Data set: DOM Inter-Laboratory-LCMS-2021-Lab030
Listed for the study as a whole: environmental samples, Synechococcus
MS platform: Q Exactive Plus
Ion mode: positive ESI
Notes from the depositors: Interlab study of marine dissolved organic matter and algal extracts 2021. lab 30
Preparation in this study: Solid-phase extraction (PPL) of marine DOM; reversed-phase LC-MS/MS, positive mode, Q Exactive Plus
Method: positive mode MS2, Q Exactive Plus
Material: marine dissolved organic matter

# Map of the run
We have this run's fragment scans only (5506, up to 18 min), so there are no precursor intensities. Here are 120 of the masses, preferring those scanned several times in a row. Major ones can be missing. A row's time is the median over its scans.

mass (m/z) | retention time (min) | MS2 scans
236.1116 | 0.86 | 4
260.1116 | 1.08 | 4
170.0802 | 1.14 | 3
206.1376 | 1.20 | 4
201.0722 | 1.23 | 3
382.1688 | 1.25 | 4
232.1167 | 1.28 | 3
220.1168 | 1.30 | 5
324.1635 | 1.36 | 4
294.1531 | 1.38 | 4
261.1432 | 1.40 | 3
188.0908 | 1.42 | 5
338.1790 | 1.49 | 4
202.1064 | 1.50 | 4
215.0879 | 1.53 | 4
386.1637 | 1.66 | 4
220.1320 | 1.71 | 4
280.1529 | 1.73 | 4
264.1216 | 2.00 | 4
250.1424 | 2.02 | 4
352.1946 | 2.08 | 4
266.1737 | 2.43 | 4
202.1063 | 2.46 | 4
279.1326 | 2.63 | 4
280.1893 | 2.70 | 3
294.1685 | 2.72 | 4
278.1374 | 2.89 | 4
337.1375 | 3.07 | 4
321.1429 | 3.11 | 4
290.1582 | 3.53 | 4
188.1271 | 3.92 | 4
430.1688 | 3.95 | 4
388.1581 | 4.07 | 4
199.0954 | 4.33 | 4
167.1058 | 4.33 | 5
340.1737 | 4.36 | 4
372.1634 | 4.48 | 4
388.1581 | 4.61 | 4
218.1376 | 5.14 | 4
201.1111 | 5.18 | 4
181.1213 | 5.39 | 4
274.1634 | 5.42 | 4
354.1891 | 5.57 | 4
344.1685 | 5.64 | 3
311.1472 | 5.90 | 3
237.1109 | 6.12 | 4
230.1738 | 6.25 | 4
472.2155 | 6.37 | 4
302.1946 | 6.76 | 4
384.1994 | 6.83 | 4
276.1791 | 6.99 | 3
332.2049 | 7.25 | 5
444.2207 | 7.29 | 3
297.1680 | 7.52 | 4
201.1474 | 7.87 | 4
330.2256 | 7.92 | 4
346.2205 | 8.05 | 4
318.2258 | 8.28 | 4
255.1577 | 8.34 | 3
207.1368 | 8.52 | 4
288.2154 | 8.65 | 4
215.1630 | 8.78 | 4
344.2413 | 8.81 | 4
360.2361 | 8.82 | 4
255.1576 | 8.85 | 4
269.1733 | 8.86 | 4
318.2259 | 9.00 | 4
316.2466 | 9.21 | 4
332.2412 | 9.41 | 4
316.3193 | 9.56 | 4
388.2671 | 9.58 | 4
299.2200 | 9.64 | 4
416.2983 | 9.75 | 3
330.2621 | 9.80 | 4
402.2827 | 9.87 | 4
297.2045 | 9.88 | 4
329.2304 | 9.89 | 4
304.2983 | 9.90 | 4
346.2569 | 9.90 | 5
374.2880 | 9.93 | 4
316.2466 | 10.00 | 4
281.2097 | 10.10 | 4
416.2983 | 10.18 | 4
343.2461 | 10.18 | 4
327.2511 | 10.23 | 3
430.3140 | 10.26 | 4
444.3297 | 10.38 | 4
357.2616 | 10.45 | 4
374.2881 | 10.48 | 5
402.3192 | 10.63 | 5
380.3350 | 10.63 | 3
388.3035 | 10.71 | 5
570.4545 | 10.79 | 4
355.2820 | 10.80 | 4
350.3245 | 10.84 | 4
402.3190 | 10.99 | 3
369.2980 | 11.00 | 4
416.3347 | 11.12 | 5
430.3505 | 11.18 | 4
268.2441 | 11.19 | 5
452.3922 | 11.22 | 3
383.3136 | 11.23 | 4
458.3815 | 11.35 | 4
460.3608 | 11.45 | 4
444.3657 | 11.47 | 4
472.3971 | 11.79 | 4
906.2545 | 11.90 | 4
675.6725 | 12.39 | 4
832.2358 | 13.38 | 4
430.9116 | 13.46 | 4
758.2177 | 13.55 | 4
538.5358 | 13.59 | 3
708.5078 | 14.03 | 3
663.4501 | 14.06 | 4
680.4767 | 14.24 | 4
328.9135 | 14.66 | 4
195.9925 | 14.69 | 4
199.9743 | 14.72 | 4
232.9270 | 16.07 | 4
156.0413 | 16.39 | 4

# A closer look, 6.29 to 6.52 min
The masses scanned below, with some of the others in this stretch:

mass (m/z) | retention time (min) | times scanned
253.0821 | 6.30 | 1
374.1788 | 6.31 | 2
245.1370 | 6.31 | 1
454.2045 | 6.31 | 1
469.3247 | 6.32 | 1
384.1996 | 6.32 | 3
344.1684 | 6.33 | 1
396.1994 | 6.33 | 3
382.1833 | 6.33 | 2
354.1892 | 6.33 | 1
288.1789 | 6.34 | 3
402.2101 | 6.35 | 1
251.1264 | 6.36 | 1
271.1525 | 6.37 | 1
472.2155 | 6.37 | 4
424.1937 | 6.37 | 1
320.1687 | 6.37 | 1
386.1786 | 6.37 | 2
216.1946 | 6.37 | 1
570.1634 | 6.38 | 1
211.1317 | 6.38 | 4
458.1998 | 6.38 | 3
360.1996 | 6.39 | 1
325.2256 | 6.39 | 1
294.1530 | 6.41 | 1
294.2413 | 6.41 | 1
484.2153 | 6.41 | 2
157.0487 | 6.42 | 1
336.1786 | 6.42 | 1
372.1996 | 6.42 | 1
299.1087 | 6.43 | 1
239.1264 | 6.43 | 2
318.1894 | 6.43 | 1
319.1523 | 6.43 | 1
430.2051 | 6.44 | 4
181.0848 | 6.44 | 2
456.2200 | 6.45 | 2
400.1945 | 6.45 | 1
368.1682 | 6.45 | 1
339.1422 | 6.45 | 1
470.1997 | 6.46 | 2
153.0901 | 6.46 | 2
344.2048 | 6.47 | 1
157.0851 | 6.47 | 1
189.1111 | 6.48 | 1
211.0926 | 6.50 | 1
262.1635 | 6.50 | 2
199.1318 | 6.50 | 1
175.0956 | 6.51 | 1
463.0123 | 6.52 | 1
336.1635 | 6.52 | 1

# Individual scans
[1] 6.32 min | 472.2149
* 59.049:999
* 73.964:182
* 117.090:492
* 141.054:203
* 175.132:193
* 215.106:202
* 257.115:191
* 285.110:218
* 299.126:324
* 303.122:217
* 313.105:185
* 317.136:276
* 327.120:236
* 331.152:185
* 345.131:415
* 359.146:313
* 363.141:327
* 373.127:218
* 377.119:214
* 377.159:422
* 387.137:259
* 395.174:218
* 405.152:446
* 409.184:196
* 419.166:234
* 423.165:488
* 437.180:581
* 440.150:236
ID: Ion C22H34NO10+, likely [M+NH4]+ of C22H30O10; structure open. (p = 0.90).
Assigned peaks:
- 59.049 C3H7O+
- 117.090 C6H13O2+
- 141.054 C7H9O3+
- 175.132 C9H19O3+
- 215.106 C14H15O2+
- 257.115 C16H17O3+
- 327.120 C19H19O5+
- 331.152 C19H23O5+
- 345.131 C19H21O6+
- 359.146 C20H23O6+
- 363.141 C19H23O7+
- 373.127 C20H21O7+
- 405.152 C21H25O8+
- 409.184 C21H29O8+ (CH5NO2 lost)

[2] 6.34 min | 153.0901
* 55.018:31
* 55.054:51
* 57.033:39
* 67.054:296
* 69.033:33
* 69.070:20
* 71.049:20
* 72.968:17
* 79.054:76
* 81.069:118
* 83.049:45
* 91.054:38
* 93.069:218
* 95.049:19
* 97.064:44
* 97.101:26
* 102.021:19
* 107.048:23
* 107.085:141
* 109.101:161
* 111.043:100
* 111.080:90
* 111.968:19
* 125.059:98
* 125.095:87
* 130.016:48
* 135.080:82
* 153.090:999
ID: Composition C9H13O2+; not identified further. (p = 1.00).
Assigned peaks:
- 55.018 C3H3O+ (C6H10O lost)
- 55.054 C4H7+ (C5H6O2 lost)
- 57.033 C3H5O+ (C6H8O lost)
- 67.054 C5H7+ (C4H6O2 lost)
- 69.033 C4H5O+ (C5H8O lost)
- 69.070 C5H9+ (C4H4O2 lost)
- 71.049 C4H7O+ (C5H6O lost)
- 79.054 C6H7+ (C3H6O2 lost)
- 81.069 C6H9+ (C3H4O2 lost)
- 83.049 C5H7O+ (C4H6O lost)
- 91.054 C7H7+ (C2H6O2 lost)
- 93.069 C7H9+ (C2H4O2 lost)
- 95.049 C6H7O+ (C3H6O lost)
- 97.064 C6H9O+ (C3H4O lost)
- 97.101 C7H13+ (C2O2 lost)
- 107.048 C7H7O+ (C2H6O lost)
- 107.085 C8H11+ (CH2O2 lost)
- 109.101 C8H13+ (CO2 lost)
- 111.043 C6H7O2+ (C3H6 lost)
- 111.080 C7H11O+ (C2H2O lost)
- 125.059 C7H9O2+ (C2H4 lost)
- 125.095 C8H13O+ (CO lost)
- 135.080 C9H11O+ (H2O lost)
- 153.090 precursor

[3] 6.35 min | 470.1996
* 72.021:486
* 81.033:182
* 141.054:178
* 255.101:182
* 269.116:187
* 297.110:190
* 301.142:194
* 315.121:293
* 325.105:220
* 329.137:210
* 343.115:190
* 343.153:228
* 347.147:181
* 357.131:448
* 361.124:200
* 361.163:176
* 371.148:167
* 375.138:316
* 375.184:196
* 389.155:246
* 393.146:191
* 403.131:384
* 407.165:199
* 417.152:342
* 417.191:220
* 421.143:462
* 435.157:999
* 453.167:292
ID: Ion C22H32NO10+, likely [M+NH4]+ of C22H28O10; structure open.

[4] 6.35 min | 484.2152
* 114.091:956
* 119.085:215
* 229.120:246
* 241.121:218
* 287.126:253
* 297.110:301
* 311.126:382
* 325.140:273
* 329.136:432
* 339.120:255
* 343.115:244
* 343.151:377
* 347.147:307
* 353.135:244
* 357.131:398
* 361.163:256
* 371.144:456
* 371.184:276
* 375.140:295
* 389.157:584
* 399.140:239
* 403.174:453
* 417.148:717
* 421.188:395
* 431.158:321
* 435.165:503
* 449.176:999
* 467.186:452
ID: Composition C23H34NO10+; not identified further.

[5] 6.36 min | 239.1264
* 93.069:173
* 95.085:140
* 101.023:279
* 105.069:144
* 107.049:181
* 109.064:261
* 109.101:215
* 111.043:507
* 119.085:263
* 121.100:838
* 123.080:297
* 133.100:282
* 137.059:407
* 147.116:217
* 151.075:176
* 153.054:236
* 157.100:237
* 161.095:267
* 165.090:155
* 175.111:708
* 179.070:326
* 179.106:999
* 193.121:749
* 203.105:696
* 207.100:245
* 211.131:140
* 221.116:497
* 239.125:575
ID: Composition C13H19O4+; not identified further. (p = 1.00).
Assigned peaks:
- 93.069 C7H9+
- 95.085 C7H11+
- 101.023 C4H5O3+
- 105.069 C8H9+
- 107.049 C7H7O+
- 109.064 C7H9O+
- 109.101 C8H13+
- 111.043 C6H7O2+
- 119.085 C9H11+
- 121.100 C9H13+
- 123.080 C8H11O+
- 133.100 C10H13+
- 137.059 C8H9O2+
- 147.116 C11H15+ (C2H4O4 lost)
- 151.075 C9H11O2+ (C4H8O2 lost)
- 153.054 C8H9O3+ (C5H10O lost)
- 157.100 C12H13+
- 161.095 C11H13O+ (C2H6O3 lost)
- 165.090 C10H13O2+ (C3H6O2 lost)
- 175.111 C12H15O+ (CH2O2 + H2O lost)
- 179.070 C10H11O3+ (C3H8O lost)
- 179.106 C11H15O2+ (C2H4O2 lost)
- 193.121 C12H17O2+ (CH2O2 lost)
- 203.105 C13H15O2+ (2 H2O lost)
- 207.100 C12H15O3+ (CH4O lost)
- 211.131 C12H19O3+ (CO lost)
- 221.116 C13H17O3+ (H2O lost)
- 239.125 precursor

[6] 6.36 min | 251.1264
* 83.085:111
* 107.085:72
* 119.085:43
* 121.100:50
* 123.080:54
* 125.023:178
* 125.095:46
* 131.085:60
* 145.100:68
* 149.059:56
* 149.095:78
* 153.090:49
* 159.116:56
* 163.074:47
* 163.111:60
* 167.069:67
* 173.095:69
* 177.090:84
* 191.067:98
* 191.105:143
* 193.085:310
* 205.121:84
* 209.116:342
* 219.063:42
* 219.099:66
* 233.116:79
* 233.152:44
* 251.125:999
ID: Composition C14H19O4+; not identified further. (p = 1.00).
Assigned peaks:
- 83.085 C6H11+
- 107.085 C8H11+
- 119.085 C9H11+
- 121.100 C9H13+
- 123.080 C8H11O+
- 125.023 C6H5O3+
- 125.095 C8H13O+
- 131.085 C10H11+
- 145.100 C11H13+
- 149.059 C9H9O2+
- 149.095 C10H13O+
- 153.090 C9H13O2+ (C5H6O2 lost)
- 159.116 C12H15+ (C2H4O4 lost)
- 163.074 C10H11O2+ (C4H8O2 lost)
- 163.111 C11H15O+ (C3H4O3 lost)
- 167.069 C9H11O3+ (C5H8O lost)
- 173.095 C12H13O+ (C2H6O3 lost)
- 177.090 C11H13O2+ (C3H6O2 lost)
- 191.105 C12H15O2+ (C2H4O2 lost)
- 193.085 C11H13O3+ (C3H6O lost)
- 205.121 C13H17O2+ (CH2O2 lost)
- 209.116 C12H17O3+ (C2H2O lost)
- 233.116 C14H17O3+ (H2O lost)
- 251.125 precursor

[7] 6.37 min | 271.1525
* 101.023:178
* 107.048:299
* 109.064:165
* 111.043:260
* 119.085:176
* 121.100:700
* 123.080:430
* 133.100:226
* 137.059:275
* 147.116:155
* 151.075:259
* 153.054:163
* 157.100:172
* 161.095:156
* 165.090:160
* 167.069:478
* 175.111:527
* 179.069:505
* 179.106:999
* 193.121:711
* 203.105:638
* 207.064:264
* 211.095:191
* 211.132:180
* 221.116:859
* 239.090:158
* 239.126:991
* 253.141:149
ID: Composition C14H23O5+; not identified further. (p = 1.00).
Assigned peaks:
- 101.023 C4H5O3+
- 107.048 C7H7O+
- 109.064 C7H9O+
- 111.043 C6H7O2+
- 119.085 C9H11+
- 121.100 C9H13+
- 123.080 C8H11O+
- 133.100 C10H13+
- 137.059 C8H9O2+
- 147.116 C11H15+
- 151.075 C9H11O2+
- 153.054 C8H9O3+
- 157.100 C12H13+
- 161.095 C11H13O+
- 165.090 C10H13O2+
- 167.069 C9H11O3+
- 175.111 C12H15O+
- 179.106 C11H15O2+ (C3H8O3 lost)
- 193.121 C12H17O2+ (C2H6O3 lost)
- 203.105 C13H15O2+
- 211.095 C11H15O4+ (C3H8O lost)
- 211.132 C12H19O3+ (C2H4O2 lost)
- 221.116 C13H17O3+
- 239.126 C13H19O4+ (CH4O lost)

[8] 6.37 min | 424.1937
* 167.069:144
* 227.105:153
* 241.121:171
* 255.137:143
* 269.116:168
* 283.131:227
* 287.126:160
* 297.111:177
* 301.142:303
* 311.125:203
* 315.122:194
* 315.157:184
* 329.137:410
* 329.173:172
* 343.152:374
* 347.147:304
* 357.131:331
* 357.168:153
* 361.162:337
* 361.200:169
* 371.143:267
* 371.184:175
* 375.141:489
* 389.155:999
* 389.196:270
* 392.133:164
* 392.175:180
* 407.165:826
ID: Ion C21H30NO8+, likely [M+NH4]+ of C21H26O8; structure open. (p = 0.92).
Assigned peaks:
- 167.069 C9H11O3+
- 227.105 C15H15O2+
- 241.121 C16H17O2+
- 255.137 C17H19O2+
- 283.131 C18H19O3+
- 287.126 C17H19O4+
- 297.111 C18H17O4+
- 301.142 C18H21O4+
- 311.125 C19H19O4+
- 315.122 C18H19O5+
- 315.157 C19H23O4+
- 329.137 C19H21O5+
- 329.173 C20H25O4+ (CH5NO4 lost)
- 343.152 C20H23O5+
- 347.147 C19H23O6+ (C2H7NO2 lost)
- 357.131 C20H21O6+
- 361.162 C20H25O6+ (CH5NO2 lost)
- 375.141 C20H23O7+

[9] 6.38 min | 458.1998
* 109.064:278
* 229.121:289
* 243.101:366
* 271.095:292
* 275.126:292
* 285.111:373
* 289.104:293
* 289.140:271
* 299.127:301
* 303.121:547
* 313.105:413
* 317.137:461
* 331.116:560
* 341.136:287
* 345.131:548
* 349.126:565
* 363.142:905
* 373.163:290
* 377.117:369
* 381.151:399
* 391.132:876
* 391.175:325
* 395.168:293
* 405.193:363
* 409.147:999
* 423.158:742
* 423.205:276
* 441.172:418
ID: Ion C21H32NO10+, likely [M+NH4]+ of C21H28O10; structure open. (p = 0.95).
Assigned peaks:
- 109.064 C7H9O+
- 229.121 C15H17O2+
- 243.101 C15H15O3+
- 275.126 C16H19O4+
- 299.127 C18H19O4+
- 313.105 C18H17O5+
- 317.137 C18H21O5+
- 331.116 C18H19O6+
- 341.136 C20H21O5+
- 345.131 C19H21O6+
- 349.126 C18H21O7+
- 363.142 C19H23O7+
- 395.168 C20H27O8+ (CH5NO2 lost)
- 409.147 C20H25O9+
- 441.172 C21H29O10+ (NH3 lost)

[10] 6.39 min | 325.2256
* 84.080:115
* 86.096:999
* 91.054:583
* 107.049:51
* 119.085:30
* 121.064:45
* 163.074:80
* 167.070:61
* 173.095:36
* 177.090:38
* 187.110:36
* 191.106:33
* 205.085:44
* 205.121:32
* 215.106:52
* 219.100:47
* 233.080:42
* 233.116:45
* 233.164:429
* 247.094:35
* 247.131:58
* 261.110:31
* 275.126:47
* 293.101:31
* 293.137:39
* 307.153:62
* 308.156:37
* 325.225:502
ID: Likely Denatonium, CC[N+](CC)(CC(=O)Nc1c(C)cccc1C)Cc1ccccc1 or a close isomer (C21H29N2O, [M]+). (p = 0.80).
Assigned peaks:
- 84.080 C5H10N+
- 86.096 C5H12N+
- 91.054 C7H7+
- 107.049 C7H7O+
- 121.064 C8H9O+
- 233.164 C14H21N2O+ (C7H8 lost)
- 325.225 precursor
Ranked candidates for C21H29N2O [M]+:
- Denatonium, CC[N+](CC)(CC(=O)Nc1c(C)cccc1C)Cc1ccccc1, p=0.46
- none of these, p=0.54

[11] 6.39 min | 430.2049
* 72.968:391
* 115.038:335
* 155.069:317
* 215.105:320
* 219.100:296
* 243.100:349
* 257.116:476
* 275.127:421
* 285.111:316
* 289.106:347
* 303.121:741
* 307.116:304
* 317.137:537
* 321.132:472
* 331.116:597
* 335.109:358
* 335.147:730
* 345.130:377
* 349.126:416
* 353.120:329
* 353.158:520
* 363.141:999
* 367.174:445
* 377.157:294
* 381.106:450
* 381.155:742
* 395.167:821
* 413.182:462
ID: Ion C20H32NO9+, likely [M+NH4]+ of C20H28O9; structure open. (p = 0.95).
Assigned peaks:
- 115.038 C5H7O3+
- 155.069 C8H11O3+
- 215.105 C14H15O2+
- 219.100 C13H15O3+
- 285.111 C17H17O4+
- 303.121 C17H19O5+
- 317.137 C18H21O5+
- 321.132 C17H21O6+
- 331.116 C18H19O6+
- 335.147 C18H23O6+
- 345.130 C19H21O6+
- 349.126 C18H21O7+
- 353.120 C17H21O8+
- 353.158 C18H25O7+ (C2H7NO2 lost)
- 363.141 C19H23O7+
- 367.174 C19H27O7+ (CH5NO2 lost)
- 377.157 C20H25O7+ (2 H2O + NH3 lost)
- 395.167 C20H27O8+ (H2O + NH3 lost)

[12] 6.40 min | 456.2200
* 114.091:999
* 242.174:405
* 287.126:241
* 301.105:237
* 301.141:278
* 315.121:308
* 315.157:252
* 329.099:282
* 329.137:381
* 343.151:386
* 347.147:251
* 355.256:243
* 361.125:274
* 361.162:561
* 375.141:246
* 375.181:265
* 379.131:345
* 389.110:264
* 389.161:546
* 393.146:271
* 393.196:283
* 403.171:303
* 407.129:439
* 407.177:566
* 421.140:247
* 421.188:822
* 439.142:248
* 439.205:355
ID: Composition C22H34NO9+; not identified further. This scan alone may not settle the call.

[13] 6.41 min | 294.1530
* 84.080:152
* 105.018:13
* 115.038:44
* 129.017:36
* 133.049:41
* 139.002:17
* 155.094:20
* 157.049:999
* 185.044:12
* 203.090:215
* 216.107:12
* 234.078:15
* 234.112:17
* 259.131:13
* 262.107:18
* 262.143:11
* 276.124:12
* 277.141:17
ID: [M+NH4]+ of C12H20O7, probably Triethyl citrate, CCOC(=O)CC(O)(CC(=O)OCC)C(=O)OCC. (p = 0.87). Likely class: Carboxylic acids and derivatives.
Assigned peaks:
- 115.038 C5H7O3+
- 133.049 C5H9O4+
- 157.049 C7H9O4+
- 203.090 C9H15O5+ (C3H9NO2 lost)
Ranked candidates for C12H20O7 [M+NH4]+:
- Triethyl citrate, CCOC(=O)CC(O)(CC(=O)OCC)C(=O)OCC, p=0.87
- none of these, p=0.13

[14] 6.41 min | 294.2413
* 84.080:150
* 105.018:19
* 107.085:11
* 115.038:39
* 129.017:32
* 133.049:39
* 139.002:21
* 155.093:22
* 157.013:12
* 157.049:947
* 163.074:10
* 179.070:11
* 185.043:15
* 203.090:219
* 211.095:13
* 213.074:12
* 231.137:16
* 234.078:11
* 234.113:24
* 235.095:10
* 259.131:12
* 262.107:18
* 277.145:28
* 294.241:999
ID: Tentative composition C18H32NO2+. Another ion of the same compound would help confirm this. Some main peaks are unassigned, so the spectrum may be mixed.

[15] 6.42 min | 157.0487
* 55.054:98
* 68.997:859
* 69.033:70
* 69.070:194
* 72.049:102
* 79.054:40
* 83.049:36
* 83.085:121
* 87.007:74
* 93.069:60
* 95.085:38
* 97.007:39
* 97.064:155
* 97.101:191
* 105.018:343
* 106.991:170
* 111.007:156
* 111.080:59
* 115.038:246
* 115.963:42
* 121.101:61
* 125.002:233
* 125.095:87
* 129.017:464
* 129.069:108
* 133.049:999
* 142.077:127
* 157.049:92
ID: Composition C7H9O4+; not identified further. (p = 0.99).
Assigned peaks:
- 55.054 C4H7+
- 68.997 C3HO2+ (C4H8O2 lost)
- 69.033 C4H5O+ (C3H4O3 lost)
- 69.070 C5H9+ (C2O4 lost)
- 79.054 C6H7+ (CH2O4 lost)
- 87.007 C3H3O3+ (C4H6O lost)
- 105.018 C3H5O4+ (C4H4 lost)
- 111.007 C5H3O3+ (C2H6O lost)
- 115.038 C5H7O3+ (C2H2O lost)
- 129.017 C5H5O4+ (C2H4 lost)
- 157.049 precursor

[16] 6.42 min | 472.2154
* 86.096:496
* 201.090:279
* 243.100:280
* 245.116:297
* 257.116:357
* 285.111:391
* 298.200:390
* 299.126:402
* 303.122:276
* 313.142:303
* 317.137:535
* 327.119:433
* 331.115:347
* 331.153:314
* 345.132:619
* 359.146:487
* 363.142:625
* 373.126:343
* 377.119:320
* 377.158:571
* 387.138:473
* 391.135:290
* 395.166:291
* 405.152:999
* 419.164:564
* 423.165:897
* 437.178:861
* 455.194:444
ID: Composition C22H34NO10+; not identified further. (p = 1.00).
Assigned peaks:
- 201.090 C13H13O2+
- 243.100 C15H15O3+
- 245.116 C15H17O3+
- 257.116 C16H17O3+
- 298.200 C16H28NO4+
- 313.142 C19H21O4+
- 331.153 C19H23O5+
- 345.132 C19H21O6+
- 359.146 C20H23O6+
- 363.142 C19H23O7+
- 373.126 C20H21O7+
- 377.158 C20H25O7+
- 405.152 C21H25O8+
- 437.178 C22H29O9+ (H2O + NH3 lost)

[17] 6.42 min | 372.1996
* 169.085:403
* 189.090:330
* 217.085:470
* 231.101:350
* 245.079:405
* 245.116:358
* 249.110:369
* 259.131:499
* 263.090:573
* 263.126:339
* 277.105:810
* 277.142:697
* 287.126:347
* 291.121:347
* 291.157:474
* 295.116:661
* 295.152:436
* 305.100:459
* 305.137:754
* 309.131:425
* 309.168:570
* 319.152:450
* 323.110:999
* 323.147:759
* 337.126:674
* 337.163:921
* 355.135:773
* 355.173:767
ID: Ion C18H30NO7+, likely [M+NH4]+ of C18H26O7; structure open. (p = 0.92).
Assigned peaks:
- 169.085 C9H13O3+
- 189.090 C12H13O2+
- 245.116 C15H17O3+
- 259.131 C16H19O3+
- 263.126 C15H19O4+
- 277.105 C15H17O5+
- 277.142 C16H21O4+
- 287.126 C17H19O4+
- 291.121 C16H19O5+
- 291.157 C17H23O4+
- 295.116 C15H19O6+
- 295.152 C16H23O5+ (C2H7NO2 lost)
- 305.137 C17H21O5+
- 309.131 C16H21O6+
- 309.168 C17H25O5+ (CH5NO2 lost)
- 319.152 C18H23O5+ (2 H2O + NH3 lost)
- 323.147 C17H23O6+
- 337.163 C18H25O6+ (H2O + NH3 lost)
- 355.173 C18H27O7+ (NH3 lost)

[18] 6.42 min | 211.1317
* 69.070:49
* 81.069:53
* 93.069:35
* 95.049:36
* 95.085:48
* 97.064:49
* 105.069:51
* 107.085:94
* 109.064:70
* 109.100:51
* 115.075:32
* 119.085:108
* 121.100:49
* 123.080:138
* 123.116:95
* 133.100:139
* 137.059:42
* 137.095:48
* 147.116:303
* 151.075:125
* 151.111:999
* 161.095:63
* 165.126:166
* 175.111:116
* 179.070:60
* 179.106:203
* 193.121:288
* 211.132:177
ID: Composition C12H19O3+; not identified further. (p = 1.00).
Assigned peaks:
- 69.070 C5H9+
- 81.069 C6H9+
- 95.085 C7H11+
- 97.064 C6H9O+
- 105.069 C8H9+
- 107.085 C8H11+
- 109.064 C7H9O+
- 109.100 C8H13+
- 119.085 C9H11+ (C3H8O3 lost)
- 121.100 C9H13+ (C3H6O3 lost)
- 123.080 C8H11O+ (C4H8O2 lost)
- 123.116 C9H15+ (C3H4O3 lost)
- 133.100 C10H13+ (C2H6O3 lost)
- 137.059 C8H9O2+ (C4H10O lost)
- 137.095 C9H13O+ (C3H6O2 lost)
- 147.116 C11H15+ (CH2O2 + H2O lost)
- 151.075 C9H11O2+ (C3H8O lost)
- 151.111 C10H15O+ (C2H4O2 lost)
- 161.095 C11H13O+
- 165.126 C11H17O+ (CH2O2 lost)
- 175.111 C12H15O+ (2 H2O lost)
- 179.106 C11H15O2+ (CH4O lost)
- 193.121 C12H17O2+ (H2O lost)
- 211.132 precursor

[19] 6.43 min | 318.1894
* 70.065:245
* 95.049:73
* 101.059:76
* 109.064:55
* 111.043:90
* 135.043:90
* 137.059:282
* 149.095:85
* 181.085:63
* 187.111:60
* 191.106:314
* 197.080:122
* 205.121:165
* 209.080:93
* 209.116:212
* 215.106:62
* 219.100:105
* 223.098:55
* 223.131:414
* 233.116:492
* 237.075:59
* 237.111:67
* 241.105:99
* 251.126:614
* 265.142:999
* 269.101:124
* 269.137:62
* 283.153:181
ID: Composition C15H28NO6+; not identified further. (p = 1.00).
Assigned peaks:
- 95.049 C6H7O+
- 101.059 C5H9O2+
- 109.064 C7H9O+
- 111.043 C6H7O2+
- 135.043 C8H7O2+
- 137.059 C8H9O2+
- 149.095 C10H13O+
- 187.111 C13H15O+
- 191.106 C12H15O2+
- 205.121 C13H17O2+
- 209.116 C12H17O3+
- 215.106 C14H15O2+
- 219.100 C13H15O3+
- 223.131 C13H19O3+
- 233.116 C14H17O3+
- 237.111 C13H17O4+
- 241.105 C12H17O5+
- 251.126 C14H19O4+
- 265.142 C15H21O4+ (2 H2O + NH3 lost)
- 269.137 C14H21O5+
- 283.153 C15H23O5+ (H2O + NH3 lost)

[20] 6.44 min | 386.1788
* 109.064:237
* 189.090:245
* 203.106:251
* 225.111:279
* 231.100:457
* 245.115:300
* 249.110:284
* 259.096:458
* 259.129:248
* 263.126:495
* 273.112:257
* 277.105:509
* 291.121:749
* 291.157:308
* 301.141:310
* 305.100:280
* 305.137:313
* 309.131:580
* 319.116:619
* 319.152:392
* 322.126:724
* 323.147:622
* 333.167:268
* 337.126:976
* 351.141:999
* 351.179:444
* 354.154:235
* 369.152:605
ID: Composition C18H28NO8+; not identified further. (p = 1.00).
Assigned peaks:
- 109.064 C7H9O+
- 189.090 C12H13O2+
- 203.106 C13H15O2+
- 225.111 C12H17O4+
- 245.115 C15H17O3+
- 249.110 C14H17O4+
- 259.096 C15H15O4+
- 263.126 C15H19O4+
- 277.105 C15H17O5+
- 291.121 C16H19O5+
- 291.157 C17H23O4+ (CH5NO4 lost)
- 305.100 C16H17O6+
- 305.137 C17H21O5+
- 309.131 C16H21O6+ (C2H7NO2 lost)
- 319.116 C17H19O6+
- 322.126 C16H20NO6+
- 323.147 C17H23O6+ (CH5NO2 lost)
- 337.126 C17H21O7+
- 351.141 C18H23O7+ (H2O + NH3 lost)
- 369.152 C18H25O8+ (NH3 lost)

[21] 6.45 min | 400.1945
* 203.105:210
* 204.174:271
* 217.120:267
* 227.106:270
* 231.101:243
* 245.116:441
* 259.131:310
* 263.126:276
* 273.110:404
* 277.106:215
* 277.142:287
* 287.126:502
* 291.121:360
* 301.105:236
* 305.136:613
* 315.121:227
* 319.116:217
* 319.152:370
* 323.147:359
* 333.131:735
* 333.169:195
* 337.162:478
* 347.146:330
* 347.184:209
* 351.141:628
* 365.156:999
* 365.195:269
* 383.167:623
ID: Composition C19H30NO8+; not identified further. (p = 1.00).
Assigned peaks:
- 203.105 C13H15O2+
- 204.174 C14H22N+
- 217.120 C14H17O2+
- 259.131 C16H19O3+
- 263.126 C15H19O4+
- 273.110 C16H17O4+
- 277.142 C16H21O4+
- 287.126 C17H19O4+
- 291.121 C16H19O5+
- 301.105 C17H17O5+
- 305.136 C17H21O5+
- 315.121 C18H19O5+
- 319.116 C17H19O6+
- 319.152 C18H23O5+
- 323.147 C17H23O6+ (C2H7NO2 lost)
- 333.131 C18H21O6+
- 337.162 C18H25O6+ (CH5NO2 lost)
- 347.146 C19H23O6+ (2 H2O + NH3 lost)
- 351.141 C18H23O7+
- 365.156 C19H25O7+ (H2O + NH3 lost)
- 383.167 C19H27O8+ (NH3 lost)

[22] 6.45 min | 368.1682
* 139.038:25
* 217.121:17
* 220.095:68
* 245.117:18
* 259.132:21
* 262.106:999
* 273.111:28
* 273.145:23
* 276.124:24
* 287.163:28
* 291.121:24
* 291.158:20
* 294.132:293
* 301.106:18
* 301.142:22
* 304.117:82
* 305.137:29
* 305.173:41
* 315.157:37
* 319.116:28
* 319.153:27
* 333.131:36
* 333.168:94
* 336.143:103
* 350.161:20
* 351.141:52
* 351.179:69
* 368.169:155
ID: Tentative composition C18H26NO7+. (p = 0.62).
Assigned peaks:
- 220.095 C12H14NO3+
- 262.106 C14H16NO4+
- 294.132 C15H20NO5+ (C3H6O2 lost)
- 304.117 C16H18NO5+
- 351.141 C18H23O7+ (NH3 lost)
- 368.169 precursor

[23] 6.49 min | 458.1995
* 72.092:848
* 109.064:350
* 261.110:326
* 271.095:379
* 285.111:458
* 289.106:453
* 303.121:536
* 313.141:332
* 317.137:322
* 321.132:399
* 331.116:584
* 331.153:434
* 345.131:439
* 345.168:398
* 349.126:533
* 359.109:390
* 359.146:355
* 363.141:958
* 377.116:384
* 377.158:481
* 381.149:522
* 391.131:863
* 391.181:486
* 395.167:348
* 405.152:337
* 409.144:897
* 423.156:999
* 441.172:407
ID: Composition C21H32NO10+; not identified further. (p = 1.00).
Assigned peaks:
- 109.064 C7H9O+
- 261.110 C15H17O4+
- 313.141 C19H21O4+
- 317.137 C18H21O5+
- 321.132 C17H21O6+
- 331.116 C18H19O6+
- 331.153 C19H23O5+
- 345.131 C19H21O6+
- 345.168 C20H25O5+
- 349.126 C18H21O7+
- 359.146 C20H23O6+
- 363.141 C19H23O7+
- 377.158 C20H25O7+
- 391.181 C17H29NO9+•
- 395.167 C20H27O8+ (CH5NO2 lost)
- 405.152 C21H25O8+ (2 H2O + NH3 lost)

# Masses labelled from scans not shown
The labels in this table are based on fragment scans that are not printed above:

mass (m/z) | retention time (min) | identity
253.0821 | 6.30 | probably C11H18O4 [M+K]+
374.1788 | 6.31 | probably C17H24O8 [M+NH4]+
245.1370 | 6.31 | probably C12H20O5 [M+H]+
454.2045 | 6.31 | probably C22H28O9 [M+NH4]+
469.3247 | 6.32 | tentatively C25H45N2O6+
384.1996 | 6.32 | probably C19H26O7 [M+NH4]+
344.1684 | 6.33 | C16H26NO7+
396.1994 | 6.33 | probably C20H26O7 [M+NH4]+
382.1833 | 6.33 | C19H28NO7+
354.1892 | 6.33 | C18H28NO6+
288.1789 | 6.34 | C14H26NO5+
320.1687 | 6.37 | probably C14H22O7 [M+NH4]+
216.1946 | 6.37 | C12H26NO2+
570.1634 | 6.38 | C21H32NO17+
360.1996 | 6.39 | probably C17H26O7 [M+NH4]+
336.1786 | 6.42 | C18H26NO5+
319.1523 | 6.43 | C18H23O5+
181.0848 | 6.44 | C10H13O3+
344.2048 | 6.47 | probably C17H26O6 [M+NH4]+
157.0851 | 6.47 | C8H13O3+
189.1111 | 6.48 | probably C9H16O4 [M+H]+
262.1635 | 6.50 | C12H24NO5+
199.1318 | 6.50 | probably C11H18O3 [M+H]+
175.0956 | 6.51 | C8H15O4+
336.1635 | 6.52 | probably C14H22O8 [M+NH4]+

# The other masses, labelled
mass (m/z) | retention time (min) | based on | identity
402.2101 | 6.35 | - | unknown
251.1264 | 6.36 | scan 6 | C14H19O4+
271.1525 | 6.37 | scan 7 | C14H23O5+
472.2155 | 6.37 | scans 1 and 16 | probably C22H30O10 [M+NH4]+
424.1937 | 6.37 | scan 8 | probably C21H26O8 [M+NH4]+
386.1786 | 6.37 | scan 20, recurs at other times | C18H28NO8+ (perhaps background, or a peak's tail)
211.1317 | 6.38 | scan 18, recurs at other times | C12H19O3+ (perhaps background, or a peak's tail)
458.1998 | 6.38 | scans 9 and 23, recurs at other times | probably C21H28O10 [M+NH4]+ (perhaps background, or a peak's tail)
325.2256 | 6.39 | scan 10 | likely Denatonium or an isomer, C21H29N2O [M]+, usually a lab contaminant
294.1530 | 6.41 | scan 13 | likely Triethyl citrate, C12H20O7 [M+NH4]+, usually a lab contaminant
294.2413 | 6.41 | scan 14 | tentatively C18H32NO2+ (the spectrum may be mixed)
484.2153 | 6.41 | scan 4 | probably C23H34NO10+
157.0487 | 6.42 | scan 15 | C7H9O4+
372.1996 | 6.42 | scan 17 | probably C18H26O7 [M+NH4]+
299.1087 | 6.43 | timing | probably [M+Na]+ of the molecule that gives 294.1530 (likely Triethyl citrate), usually a lab contaminant
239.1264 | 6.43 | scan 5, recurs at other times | C13H19O4+ (perhaps background, or a peak's tail)
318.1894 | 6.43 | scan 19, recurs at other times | C15H28NO6+ (perhaps background, or a peak's tail)
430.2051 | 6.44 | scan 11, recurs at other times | probably C20H28O9 [M+NH4]+ (perhaps background, or a peak's tail)
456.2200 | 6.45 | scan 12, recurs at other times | probably C22H34NO9+ (perhaps background, or a peak's tail)
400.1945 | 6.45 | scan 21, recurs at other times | C19H30NO8+ (perhaps background, or a peak's tail)
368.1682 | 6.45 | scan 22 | tentatively C18H26NO7+
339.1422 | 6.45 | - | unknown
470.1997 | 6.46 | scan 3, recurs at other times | probably C22H28O10 [M+NH4]+ (perhaps background, or a peak's tail)
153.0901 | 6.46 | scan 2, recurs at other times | C9H13O2+ (perhaps background, or a peak's tail)
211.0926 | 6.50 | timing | probably [M+Na]+ of the molecule that gives 189.1111 (C9H16O4)
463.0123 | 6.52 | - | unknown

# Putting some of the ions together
- At 6.41 min, 2 masses probably come from one molecule, likely Triethyl citrate (C12H20O7), usually a lab contaminant: 294.1530 [M+NH4]+ and 299.1087 [M+Na]+.
- At 6.48 min, 2 masses probably come from one molecule, C9H16O4: 189.1111 [M+H]+ and 211.0926 [M+Na]+.